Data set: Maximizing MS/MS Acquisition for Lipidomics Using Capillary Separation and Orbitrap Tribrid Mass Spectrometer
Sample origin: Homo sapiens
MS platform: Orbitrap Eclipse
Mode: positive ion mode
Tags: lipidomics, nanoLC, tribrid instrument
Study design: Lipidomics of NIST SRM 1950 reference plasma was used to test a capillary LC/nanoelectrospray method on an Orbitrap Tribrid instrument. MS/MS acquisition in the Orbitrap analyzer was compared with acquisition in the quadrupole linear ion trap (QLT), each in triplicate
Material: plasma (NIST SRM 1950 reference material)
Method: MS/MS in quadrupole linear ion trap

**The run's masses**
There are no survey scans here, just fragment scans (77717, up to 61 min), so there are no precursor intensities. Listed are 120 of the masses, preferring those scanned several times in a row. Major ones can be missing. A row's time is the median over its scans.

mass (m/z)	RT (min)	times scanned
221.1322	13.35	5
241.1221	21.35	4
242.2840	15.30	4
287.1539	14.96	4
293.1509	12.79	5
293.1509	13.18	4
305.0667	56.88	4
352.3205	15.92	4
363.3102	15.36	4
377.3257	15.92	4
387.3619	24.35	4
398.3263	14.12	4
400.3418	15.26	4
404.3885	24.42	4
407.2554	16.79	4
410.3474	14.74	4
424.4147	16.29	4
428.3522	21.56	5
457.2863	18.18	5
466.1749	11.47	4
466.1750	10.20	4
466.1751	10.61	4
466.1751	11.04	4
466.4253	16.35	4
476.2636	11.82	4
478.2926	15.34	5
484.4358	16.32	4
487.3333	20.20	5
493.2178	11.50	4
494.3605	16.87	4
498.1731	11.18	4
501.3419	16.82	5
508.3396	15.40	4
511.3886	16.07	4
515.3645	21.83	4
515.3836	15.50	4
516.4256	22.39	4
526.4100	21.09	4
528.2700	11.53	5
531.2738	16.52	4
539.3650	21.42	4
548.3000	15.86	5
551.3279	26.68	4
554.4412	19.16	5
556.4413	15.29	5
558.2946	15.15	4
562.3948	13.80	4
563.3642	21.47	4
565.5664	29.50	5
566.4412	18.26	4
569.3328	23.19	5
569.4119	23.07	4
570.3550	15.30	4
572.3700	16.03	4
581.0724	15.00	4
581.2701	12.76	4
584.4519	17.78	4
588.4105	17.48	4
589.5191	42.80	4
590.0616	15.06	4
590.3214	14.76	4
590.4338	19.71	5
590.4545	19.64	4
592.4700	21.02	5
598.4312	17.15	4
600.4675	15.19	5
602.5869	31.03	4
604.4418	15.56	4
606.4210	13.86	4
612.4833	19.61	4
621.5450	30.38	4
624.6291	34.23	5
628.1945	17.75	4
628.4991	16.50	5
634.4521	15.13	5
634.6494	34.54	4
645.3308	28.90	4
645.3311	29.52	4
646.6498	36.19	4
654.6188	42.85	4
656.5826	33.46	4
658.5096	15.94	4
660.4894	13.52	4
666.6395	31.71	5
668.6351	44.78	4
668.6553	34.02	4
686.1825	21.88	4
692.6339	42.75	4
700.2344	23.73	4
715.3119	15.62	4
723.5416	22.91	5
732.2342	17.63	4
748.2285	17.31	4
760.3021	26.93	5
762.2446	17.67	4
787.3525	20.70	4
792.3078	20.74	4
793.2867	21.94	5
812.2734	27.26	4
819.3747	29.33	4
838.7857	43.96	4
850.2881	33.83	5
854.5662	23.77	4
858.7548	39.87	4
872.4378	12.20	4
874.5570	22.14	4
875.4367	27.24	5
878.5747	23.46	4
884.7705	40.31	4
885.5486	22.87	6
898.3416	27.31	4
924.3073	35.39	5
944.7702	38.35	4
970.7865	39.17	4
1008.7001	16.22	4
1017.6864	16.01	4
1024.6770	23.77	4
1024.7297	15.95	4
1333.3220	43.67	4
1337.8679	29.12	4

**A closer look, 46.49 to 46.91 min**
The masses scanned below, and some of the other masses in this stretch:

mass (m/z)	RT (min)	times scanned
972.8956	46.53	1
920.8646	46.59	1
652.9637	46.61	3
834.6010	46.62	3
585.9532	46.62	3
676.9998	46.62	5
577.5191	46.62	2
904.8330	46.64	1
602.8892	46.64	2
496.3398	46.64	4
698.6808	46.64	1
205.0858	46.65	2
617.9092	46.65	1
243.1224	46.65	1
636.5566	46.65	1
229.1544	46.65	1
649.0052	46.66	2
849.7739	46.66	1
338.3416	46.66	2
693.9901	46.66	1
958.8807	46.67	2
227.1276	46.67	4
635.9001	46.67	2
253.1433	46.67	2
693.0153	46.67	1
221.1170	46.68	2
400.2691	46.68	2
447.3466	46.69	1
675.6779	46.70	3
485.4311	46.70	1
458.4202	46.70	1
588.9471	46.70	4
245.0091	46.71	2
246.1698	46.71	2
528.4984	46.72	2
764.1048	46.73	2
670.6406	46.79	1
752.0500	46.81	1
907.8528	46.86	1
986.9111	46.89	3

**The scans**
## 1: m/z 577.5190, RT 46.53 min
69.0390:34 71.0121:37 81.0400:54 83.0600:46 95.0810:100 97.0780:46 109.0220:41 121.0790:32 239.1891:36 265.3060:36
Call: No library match. Formula: undetermined.

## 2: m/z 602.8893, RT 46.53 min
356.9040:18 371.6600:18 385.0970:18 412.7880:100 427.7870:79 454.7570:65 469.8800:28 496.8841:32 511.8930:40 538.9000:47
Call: Likely inorganic or metal-containing ion. Confidence 0.65.

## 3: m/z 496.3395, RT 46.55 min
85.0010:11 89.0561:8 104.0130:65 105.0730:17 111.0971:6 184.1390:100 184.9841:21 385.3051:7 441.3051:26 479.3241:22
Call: The ion is C24H51NO7P+. A better scan would help confirm this.

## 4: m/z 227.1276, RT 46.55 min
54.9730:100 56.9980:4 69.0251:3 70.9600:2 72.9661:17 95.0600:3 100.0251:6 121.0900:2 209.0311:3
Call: The ion is C12H19O4+. A better scan would help confirm this. Much of the strong signal is not assigned to this ion.

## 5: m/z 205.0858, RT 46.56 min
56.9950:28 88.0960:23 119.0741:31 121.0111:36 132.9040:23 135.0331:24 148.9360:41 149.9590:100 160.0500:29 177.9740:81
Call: Best ion formula, uncertain: C12H13O3+. Much of the strong signal is not assigned to this ion.

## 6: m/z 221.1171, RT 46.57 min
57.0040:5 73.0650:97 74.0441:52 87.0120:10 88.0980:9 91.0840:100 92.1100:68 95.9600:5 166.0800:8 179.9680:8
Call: Best ion formula, uncertain: C13H17O3+. Much of the strong signal is not assigned to this ion.

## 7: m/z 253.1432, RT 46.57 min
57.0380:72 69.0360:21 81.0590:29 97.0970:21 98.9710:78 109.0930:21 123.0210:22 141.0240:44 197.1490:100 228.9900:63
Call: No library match. Formula: undetermined.

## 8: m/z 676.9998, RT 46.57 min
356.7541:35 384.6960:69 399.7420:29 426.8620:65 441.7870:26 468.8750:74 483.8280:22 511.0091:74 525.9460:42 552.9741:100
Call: Likely inorganic or metal-containing ion. Confidence 0.65.

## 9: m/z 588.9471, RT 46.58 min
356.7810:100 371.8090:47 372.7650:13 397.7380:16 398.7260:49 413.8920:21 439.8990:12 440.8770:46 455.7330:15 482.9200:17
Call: Likely inorganic or metal-containing ion. Confidence 0.65.

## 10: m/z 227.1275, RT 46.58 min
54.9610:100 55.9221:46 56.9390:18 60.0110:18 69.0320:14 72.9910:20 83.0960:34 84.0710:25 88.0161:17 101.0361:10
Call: The ion is C12H19O4+. A better scan would help confirm this. Much of the strong signal is not assigned to this ion.

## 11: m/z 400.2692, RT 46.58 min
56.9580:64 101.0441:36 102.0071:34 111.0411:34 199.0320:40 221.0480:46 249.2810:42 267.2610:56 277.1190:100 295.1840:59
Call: Best ion formula, uncertain: C21H38NO6+. Much of the strong signal is not assigned to this ion.

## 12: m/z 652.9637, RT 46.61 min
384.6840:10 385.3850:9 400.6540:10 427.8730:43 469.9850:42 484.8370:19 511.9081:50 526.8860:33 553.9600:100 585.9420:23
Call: Likely inorganic or metal-containing ion. Confidence 0.65.

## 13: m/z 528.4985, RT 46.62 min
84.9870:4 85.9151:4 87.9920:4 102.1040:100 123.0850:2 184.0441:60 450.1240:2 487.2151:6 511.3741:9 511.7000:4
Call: Best ion formula, uncertain: C32H66NO4+. Confidence 0.65.

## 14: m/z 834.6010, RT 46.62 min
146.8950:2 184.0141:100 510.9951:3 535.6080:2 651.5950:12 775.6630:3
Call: The ion is C48H85NO8P+. A better scan would help confirm this. Confidence 0.98.

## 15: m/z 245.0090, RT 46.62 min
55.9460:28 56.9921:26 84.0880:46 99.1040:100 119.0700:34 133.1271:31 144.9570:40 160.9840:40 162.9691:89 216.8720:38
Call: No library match. Formula: undetermined.

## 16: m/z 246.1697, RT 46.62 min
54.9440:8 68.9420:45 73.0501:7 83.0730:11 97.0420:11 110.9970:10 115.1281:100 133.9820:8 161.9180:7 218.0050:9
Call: Best ion formula, uncertain: C12H24NO4+. A better scan would help confirm this. Much of the strong signal is not assigned to this ion.

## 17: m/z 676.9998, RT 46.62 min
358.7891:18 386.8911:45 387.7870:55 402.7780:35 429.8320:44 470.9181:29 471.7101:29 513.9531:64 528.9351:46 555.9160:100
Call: Likely inorganic or metal-containing ion. Confidence 0.65.

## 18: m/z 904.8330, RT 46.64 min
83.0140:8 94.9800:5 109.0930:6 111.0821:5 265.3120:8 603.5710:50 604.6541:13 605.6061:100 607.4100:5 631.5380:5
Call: Best ion formula, uncertain: C57H110NO6+.

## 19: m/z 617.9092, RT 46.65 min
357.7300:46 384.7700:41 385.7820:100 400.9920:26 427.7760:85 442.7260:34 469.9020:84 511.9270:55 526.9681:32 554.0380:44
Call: Likely inorganic or metal-containing ion. Confidence 0.65.

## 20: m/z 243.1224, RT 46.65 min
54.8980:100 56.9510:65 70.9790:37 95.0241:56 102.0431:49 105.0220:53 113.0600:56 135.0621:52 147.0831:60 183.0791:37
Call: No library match. Formula: undetermined.

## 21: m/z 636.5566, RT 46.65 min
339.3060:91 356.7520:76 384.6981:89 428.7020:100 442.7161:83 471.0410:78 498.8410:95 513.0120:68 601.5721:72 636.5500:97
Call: Likely inorganic or metal-containing ion. Confidence 0.65.

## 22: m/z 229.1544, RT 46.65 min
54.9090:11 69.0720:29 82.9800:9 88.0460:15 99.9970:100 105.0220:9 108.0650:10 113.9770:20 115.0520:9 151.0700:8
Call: Best ion formula, uncertain: C11H21N2O3+. A better scan would help confirm this. Much of the strong signal is not assigned to this ion.

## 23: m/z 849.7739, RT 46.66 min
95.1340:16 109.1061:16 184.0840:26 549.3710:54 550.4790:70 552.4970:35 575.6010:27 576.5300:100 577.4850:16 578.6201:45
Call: Best ion formula, uncertain: C53H102NO6+. The selected precursor is its M+1 isotope peak.

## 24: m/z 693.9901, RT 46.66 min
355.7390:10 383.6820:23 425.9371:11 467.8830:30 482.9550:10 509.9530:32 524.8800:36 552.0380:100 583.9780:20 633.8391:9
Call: Likely inorganic or metal-containing ion. Confidence 0.65.

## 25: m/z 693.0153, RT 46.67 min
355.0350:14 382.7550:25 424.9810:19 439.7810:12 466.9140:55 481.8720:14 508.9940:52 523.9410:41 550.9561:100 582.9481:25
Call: Likely inorganic or metal-containing ion. Confidence 0.65.

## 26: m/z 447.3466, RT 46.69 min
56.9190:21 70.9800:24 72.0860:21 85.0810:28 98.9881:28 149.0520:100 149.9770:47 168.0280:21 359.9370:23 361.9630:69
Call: Best ion formula, uncertain: C28H47O4+. Much of the strong signal is not assigned to this ion.

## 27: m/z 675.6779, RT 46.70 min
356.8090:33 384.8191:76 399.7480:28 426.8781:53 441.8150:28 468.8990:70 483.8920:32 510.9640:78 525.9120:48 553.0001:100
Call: Likely inorganic or metal-containing ion. Confidence 0.65.

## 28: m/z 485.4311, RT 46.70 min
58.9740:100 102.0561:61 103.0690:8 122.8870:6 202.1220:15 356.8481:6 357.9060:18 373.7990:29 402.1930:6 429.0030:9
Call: Best ion formula, uncertain: C28H57N2O4+. This ion alone may not settle the call.

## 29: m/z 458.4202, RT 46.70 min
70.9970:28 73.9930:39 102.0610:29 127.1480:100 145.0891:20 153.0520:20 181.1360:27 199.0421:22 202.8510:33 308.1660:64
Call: Best ion formula, uncertain: C27H56NO4+. Much of the strong signal is not assigned to this ion.

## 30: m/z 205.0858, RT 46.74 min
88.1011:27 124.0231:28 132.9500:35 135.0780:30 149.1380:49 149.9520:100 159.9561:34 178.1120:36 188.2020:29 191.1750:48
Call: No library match. Formula: undetermined.

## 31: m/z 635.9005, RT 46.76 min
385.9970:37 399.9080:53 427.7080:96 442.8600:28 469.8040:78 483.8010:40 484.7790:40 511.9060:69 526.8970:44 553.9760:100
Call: Likely inorganic or metal-containing ion. Confidence 0.65.

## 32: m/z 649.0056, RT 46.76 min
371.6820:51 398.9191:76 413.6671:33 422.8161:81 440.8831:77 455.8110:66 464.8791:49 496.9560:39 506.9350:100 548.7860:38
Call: Likely inorganic or metal-containing ion. Confidence 0.65.

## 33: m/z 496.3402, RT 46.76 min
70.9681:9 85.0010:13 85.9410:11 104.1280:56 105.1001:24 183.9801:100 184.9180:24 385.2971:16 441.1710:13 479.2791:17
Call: Best ion formula, uncertain: C24H51NO7P+. A better scan would help confirm this. Much of the strong signal is not assigned to this ion.

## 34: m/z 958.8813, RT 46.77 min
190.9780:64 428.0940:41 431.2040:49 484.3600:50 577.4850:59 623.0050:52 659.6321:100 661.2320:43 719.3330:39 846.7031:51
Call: Best ion formula, uncertain: C61H116NO6+.

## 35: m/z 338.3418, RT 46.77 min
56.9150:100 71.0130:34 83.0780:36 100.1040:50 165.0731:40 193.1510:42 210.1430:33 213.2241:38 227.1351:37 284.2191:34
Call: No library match. Formula: undetermined.

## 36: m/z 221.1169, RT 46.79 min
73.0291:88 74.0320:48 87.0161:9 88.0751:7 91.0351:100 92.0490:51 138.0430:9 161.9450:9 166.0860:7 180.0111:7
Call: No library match. Formula: undetermined.

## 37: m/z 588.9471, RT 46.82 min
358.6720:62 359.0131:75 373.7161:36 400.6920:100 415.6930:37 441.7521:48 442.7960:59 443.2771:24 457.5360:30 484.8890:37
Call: Likely inorganic or metal-containing ion. Confidence 0.65.

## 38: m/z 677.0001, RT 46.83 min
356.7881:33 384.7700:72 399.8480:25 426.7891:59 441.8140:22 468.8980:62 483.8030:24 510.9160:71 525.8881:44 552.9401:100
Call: Likely inorganic or metal-containing ion. Confidence 0.65.

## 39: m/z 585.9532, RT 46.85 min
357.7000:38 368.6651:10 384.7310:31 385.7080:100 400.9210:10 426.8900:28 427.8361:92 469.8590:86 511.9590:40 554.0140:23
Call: Likely inorganic or metal-containing ion. Confidence 0.65.

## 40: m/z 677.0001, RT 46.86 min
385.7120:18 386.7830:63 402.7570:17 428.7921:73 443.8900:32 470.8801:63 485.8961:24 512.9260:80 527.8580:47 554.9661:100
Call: Likely inorganic or metal-containing ion. Confidence 0.65.

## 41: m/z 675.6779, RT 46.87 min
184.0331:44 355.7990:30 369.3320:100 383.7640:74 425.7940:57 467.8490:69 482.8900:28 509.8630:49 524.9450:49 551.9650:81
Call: Likely inorganic or metal-containing ion. Confidence 0.65.

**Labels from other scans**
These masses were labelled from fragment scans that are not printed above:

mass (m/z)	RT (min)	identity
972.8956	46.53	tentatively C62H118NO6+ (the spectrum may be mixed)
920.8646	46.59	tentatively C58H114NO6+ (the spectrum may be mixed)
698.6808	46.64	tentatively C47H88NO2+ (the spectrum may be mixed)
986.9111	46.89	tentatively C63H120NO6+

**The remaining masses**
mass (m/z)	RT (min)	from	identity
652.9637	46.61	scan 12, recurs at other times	probably an inorganic or metal-containing ion (perhaps background, or a peak's tail)
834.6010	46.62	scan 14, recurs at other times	probably C48H85NO8P+ (perhaps background, or a peak's tail)
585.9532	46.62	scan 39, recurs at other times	probably an inorganic or metal-containing ion (perhaps background, or a peak's tail)
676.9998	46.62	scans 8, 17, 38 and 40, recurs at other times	probably an inorganic or metal-containing ion (perhaps background, or a peak's tail)
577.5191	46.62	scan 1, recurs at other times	unlabelled (perhaps background, or a peak's tail)
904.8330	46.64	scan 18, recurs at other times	tentatively C57H110NO6+ (perhaps background, or a peak's tail)
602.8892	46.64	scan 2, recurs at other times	probably an inorganic or metal-containing ion (perhaps background, or a peak's tail)
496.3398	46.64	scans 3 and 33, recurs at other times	probably C24H51NO7P+ (perhaps background, or a peak's tail)
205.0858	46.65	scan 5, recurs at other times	tentatively C12H13O3+ (the spectrum may be mixed) (perhaps background, or a peak's tail)
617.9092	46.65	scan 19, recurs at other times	probably an inorganic or metal-containing ion (perhaps background, or a peak's tail)
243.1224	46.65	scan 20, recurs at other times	unlabelled (perhaps background, or a peak's tail)
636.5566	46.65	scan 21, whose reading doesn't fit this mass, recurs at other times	unlabelled (perhaps background, or a peak's tail)
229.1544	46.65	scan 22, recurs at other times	tentatively C11H21N2O3+ (the spectrum may be mixed) (perhaps background, or a peak's tail)
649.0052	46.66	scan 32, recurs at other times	probably an inorganic or metal-containing ion (perhaps background, or a peak's tail)
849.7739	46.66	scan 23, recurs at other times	perhaps an isotope peak of C53H102NO6+ (perhaps background, or a peak's tail)
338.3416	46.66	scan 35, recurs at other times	unlabelled (perhaps background, or a peak's tail)
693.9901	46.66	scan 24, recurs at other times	probably an inorganic or metal-containing ion (perhaps background, or a peak's tail)
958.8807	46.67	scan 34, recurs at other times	tentatively C61H116NO6+ (perhaps background, or a peak's tail)
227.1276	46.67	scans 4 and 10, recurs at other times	probably C12H19O4+ (the spectrum may be mixed) (perhaps background, or a peak's tail)
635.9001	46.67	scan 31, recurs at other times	probably an inorganic or metal-containing ion (perhaps background, or a peak's tail)
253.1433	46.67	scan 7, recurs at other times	unlabelled (perhaps background, or a peak's tail)
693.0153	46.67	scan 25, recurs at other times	probably an inorganic or metal-containing ion (perhaps background, or a peak's tail)
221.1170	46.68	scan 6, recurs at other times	tentatively C13H17O3+ (the spectrum may be mixed) (perhaps background, or a peak's tail)
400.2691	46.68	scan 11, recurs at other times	tentatively C21H38NO6+ (the spectrum may be mixed) (perhaps background, or a peak's tail)
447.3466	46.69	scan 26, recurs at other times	tentatively C28H47O4+ (the spectrum may be mixed) (perhaps background, or a peak's tail)
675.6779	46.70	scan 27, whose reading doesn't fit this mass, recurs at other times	unlabelled (perhaps background, or a peak's tail)
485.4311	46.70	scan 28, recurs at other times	tentatively C28H57N2O4+ (perhaps background, or a peak's tail)
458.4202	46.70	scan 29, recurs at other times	tentatively C27H56NO4+ (the spectrum may be mixed) (perhaps background, or a peak's tail)
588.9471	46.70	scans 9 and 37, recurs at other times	probably an inorganic or metal-containing ion (perhaps background, or a peak's tail)
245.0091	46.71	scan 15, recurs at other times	unlabelled (perhaps background, or a peak's tail)
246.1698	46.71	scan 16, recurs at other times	tentatively C12H24NO4+ (the spectrum may be mixed) (perhaps background, or a peak's tail)
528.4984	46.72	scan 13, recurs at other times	tentatively C32H66NO4+ (perhaps background, or a peak's tail)
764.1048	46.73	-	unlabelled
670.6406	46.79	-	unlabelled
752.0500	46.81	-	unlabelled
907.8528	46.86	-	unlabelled